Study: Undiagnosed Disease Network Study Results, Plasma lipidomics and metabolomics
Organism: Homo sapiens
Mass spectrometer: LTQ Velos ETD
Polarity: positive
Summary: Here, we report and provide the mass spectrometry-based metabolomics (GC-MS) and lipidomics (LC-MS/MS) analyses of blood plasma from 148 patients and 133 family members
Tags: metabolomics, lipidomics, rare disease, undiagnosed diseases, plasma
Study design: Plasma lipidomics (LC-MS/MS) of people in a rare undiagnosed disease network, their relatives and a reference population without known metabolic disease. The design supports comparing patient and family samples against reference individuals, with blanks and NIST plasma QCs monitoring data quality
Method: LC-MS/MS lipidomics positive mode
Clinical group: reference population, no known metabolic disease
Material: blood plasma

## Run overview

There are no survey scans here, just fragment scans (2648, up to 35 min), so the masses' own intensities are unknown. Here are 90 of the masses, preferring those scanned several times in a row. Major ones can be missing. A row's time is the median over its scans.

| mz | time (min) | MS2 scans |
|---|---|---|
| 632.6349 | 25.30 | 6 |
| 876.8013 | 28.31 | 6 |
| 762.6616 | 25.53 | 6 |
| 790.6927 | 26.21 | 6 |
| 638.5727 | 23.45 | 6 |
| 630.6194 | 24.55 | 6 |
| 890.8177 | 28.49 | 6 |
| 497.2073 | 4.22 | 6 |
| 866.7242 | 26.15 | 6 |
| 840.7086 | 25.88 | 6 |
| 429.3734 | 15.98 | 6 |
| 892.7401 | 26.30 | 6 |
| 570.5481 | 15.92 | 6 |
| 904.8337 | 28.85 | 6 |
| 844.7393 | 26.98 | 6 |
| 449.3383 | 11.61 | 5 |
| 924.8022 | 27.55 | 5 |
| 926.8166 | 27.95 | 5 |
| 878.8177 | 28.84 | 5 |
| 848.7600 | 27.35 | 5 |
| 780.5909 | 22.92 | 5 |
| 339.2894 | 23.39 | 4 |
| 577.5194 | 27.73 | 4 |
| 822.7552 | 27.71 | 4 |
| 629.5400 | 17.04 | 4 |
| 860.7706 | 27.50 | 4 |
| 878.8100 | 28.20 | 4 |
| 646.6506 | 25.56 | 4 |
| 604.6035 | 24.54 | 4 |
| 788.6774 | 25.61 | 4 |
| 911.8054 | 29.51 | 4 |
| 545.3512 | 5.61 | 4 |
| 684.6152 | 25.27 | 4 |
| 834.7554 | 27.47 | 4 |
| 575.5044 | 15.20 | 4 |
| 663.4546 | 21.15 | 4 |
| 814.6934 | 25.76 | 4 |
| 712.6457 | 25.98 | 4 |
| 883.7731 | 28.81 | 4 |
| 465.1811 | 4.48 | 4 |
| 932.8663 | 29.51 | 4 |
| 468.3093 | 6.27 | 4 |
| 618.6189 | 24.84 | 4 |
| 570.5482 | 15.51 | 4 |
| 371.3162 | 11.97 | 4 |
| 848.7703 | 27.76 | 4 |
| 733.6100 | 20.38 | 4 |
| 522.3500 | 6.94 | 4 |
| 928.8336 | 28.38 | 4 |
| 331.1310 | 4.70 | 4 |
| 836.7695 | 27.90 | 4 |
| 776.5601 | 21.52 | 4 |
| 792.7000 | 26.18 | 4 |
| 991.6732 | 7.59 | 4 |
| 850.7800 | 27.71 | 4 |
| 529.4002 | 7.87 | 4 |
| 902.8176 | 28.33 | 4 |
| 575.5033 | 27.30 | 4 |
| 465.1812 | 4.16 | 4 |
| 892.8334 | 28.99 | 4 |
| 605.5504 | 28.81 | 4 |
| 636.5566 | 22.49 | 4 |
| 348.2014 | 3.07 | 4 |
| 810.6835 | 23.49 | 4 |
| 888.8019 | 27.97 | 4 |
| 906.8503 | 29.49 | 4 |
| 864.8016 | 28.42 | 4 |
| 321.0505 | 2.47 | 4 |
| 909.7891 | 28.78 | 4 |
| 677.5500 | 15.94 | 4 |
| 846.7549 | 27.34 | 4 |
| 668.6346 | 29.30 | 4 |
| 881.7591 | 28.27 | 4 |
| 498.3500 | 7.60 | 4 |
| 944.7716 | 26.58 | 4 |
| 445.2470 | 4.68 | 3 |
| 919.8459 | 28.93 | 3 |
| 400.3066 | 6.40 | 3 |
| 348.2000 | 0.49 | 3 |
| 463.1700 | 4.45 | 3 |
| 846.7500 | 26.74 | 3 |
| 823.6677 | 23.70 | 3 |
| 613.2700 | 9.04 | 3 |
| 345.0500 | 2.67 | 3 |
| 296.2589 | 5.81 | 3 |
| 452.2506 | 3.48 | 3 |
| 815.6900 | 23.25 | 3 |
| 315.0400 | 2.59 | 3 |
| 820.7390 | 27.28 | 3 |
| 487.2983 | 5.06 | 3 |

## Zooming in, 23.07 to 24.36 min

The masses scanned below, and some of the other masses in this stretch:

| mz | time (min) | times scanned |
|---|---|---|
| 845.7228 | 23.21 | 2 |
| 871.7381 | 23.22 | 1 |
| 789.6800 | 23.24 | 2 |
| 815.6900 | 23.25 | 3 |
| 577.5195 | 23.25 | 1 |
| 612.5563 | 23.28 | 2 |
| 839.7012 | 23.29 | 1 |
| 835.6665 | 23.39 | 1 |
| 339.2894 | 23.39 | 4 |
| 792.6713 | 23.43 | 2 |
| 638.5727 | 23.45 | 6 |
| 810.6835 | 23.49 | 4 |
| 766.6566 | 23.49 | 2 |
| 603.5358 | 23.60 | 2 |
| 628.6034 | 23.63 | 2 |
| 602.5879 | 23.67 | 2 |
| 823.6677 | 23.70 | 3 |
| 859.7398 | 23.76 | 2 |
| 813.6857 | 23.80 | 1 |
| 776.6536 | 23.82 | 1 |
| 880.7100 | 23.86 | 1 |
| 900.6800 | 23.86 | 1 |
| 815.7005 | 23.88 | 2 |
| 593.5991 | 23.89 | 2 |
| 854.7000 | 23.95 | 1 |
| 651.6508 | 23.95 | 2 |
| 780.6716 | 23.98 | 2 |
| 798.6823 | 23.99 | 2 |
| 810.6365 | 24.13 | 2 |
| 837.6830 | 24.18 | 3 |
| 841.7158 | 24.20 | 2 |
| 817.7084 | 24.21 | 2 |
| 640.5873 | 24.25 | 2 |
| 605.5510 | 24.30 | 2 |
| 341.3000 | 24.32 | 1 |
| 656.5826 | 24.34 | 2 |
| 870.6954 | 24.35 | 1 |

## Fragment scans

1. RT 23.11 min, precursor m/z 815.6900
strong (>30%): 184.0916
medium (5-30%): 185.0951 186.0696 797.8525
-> Tentative composition C47H94N2O6P+. The selected precursor is its M+2 isotope peak.

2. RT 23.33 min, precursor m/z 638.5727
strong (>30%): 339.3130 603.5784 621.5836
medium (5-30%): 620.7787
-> Reads as inorganic or metal-containing ion.

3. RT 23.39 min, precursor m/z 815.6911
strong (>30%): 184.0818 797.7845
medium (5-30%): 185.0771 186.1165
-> Tentative composition C47H94N2O6P+. The selected precursor is its M+2 isotope peak.

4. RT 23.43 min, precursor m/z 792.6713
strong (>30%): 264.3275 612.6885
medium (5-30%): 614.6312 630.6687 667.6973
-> Tentative composition C48H90NO7+. This scan alone may not settle the call. Much of the strong signal is not assigned to this ion.

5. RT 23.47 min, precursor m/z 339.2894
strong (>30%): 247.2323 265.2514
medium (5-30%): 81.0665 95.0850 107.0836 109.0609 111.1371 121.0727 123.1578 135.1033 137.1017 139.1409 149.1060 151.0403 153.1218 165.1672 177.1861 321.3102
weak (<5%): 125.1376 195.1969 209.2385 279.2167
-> Tentative composition C21H39O3+. This scan alone may not settle the call.

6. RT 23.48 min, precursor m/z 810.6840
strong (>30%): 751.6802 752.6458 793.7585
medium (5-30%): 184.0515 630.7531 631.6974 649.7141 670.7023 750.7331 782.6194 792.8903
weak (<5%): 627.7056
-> Composition C48H92NO8+; not identified further. This scan alone may not settle the call.

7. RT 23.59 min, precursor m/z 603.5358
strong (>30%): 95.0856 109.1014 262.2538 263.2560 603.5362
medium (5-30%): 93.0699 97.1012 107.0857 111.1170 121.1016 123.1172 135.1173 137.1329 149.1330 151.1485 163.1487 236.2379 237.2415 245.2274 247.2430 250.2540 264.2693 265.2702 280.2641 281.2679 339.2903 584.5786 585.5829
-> Tentative composition C39H71O4+. This scan alone may not settle the call.
Peak formulas, by exact mass: 93.0699: C7H9+; 95.0856: C7H11+; 97.1012: C7H13+; 107.0857: C8H11+; 109.1014: C8H13+; 111.1170: C8H15+; 121.1016: C9H13+; 123.1172: C9H15+; 135.1173: C10H15+; 137.1329: C10H17+; 149.1330: C11H17+; 151.1485: C11H19+; 163.1487: C12H19+; 245.2274: C18H29+; 247.2430: C18H31+; 339.2903: C21H39O3+; 603.5362: C39H71O4+ precursor

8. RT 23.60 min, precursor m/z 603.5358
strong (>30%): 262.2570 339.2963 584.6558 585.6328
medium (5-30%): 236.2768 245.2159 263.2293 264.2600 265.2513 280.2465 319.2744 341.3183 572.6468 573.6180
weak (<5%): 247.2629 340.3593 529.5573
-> Tentative composition C39H71O4+. Much of the strong signal is not assigned to this ion.

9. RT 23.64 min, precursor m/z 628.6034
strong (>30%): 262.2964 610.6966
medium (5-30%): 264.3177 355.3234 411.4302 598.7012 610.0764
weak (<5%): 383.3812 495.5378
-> Composition C42H78NO2+; not identified further. This scan alone may not settle the call. Much of the strong signal is not assigned to this ion.

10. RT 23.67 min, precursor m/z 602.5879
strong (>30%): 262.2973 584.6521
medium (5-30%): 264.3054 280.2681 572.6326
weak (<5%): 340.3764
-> Composition C40H76NO2+; not identified further. This scan alone may not settle the call. Much of the strong signal is not assigned to this ion.

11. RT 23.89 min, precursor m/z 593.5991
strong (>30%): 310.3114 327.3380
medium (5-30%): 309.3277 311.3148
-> Likely CCCCCCCCCCCCCCCCCC(=O)NCCNC(=O)CCCCCCCCCCCCCCCCC or a close isomer (C38H76N2O2, [M+H]+). Likely class: Fatty Acyls.
Peak formulas, by exact mass: 309.3277: C20H41N2+; 310.3114: C20H40NO+; 327.3380: C20H43N2O+

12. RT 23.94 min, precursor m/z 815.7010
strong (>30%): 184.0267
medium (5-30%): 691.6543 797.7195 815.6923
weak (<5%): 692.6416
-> Composition C47H96N2O6P+; not identified further. This scan alone may not settle the call.

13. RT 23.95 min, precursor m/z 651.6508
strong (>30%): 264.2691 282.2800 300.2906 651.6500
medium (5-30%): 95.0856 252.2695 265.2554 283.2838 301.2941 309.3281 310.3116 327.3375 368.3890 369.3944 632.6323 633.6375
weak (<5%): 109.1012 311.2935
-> Reads as inorganic or metal-containing ion. This scan alone may not settle the call.

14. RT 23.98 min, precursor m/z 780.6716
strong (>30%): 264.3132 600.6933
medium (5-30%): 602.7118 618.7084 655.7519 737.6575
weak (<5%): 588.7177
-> Composition C47H90NO7+; not identified further. This scan alone may not settle the call. Much of the strong signal is not assigned to this ion.

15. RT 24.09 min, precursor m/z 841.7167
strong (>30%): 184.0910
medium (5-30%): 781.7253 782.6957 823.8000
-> Tentative composition C49H98N2O6P+. This scan alone may not settle the call. Much of the strong signal is not assigned to this ion.

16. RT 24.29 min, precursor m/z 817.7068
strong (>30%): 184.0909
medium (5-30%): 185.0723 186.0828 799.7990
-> Tentative composition C47H96N2O6P+. The selected precursor is its M+2 isotope peak.

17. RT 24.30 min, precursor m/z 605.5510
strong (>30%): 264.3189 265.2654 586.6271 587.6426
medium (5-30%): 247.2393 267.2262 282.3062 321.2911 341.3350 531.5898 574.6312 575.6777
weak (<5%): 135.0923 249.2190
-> Composition C39H73O4+; not identified further. This scan alone may not settle the call.

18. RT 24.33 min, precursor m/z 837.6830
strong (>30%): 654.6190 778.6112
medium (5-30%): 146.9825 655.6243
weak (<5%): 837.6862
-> Likely the lipid SM 42:1;O2 (C47H95N2O6P, [M+Na]+).
Peak formulas, by exact mass: 146.9825: C2H5NaO4P+; 778.6112: C44H86NNaO6P+; 837.6862: C47H95N2NaO6P+ precursor

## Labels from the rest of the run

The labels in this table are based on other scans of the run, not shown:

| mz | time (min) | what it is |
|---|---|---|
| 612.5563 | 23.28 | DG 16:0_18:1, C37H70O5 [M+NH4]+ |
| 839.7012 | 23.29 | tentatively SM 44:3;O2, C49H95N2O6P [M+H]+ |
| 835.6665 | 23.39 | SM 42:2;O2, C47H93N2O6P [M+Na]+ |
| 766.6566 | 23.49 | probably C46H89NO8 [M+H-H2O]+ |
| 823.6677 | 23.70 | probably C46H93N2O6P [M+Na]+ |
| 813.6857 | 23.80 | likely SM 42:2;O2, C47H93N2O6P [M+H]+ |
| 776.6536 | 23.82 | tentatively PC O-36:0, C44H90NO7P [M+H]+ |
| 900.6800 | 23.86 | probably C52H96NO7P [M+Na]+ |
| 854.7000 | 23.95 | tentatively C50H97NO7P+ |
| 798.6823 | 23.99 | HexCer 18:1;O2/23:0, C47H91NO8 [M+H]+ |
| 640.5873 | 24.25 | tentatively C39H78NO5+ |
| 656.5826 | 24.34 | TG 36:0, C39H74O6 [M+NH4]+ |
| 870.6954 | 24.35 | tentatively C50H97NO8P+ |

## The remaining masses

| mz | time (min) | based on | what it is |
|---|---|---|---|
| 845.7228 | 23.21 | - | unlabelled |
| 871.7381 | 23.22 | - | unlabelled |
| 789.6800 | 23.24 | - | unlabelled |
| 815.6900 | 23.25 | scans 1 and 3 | perhaps an isotope peak of C47H94N2O6P+ |
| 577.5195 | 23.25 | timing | probably [M+H-H2O]+ of the molecule that gives 612.5563 (DG 16:0_18:1) |
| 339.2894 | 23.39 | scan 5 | tentatively C21H39O3+ |
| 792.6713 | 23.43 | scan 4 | tentatively C48H90NO7+ (the spectrum may be mixed) |
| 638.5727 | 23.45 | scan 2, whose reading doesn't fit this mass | unlabelled |
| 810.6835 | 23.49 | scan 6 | probably C48H92NO8+ |
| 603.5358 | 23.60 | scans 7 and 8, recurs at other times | tentatively C39H71O4+ (perhaps background, or a peak's tail) |
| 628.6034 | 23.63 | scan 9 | probably C42H78NO2+ (the spectrum may be mixed) |
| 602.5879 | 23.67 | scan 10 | probably C40H76NO2+ (the spectrum may be mixed) |
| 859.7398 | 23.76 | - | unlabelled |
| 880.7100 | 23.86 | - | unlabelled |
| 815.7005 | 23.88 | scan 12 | probably C47H96N2O6P+ |
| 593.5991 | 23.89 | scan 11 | likely CCCCCCCCCCCCCCCCCC(=O)NCCNC(=O)CCCCCCCCCCCCCCCCC or an isomer, C38H76N2O2 [M+H]+, usually a lab contaminant |
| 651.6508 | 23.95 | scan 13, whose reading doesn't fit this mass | unlabelled |
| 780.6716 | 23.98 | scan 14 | probably C47H90NO7+ (the spectrum may be mixed) |
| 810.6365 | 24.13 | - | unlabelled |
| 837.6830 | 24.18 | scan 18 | likely SM 42:1;O2, C47H95N2O6P [M+Na]+ |
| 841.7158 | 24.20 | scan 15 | tentatively C49H98N2O6P+ (the spectrum may be mixed) |
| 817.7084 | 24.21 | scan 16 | perhaps an isotope peak of C47H96N2O6P+ |
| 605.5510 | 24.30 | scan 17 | probably C39H73O4+ |
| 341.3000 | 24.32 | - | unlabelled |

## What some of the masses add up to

- At 23.28 min, 2 masses probably come from one molecule, DG 16:0_18:1 (C37H70O5): 612.5563 [M+NH4]+ and 577.5195 [M+H-H2O]+.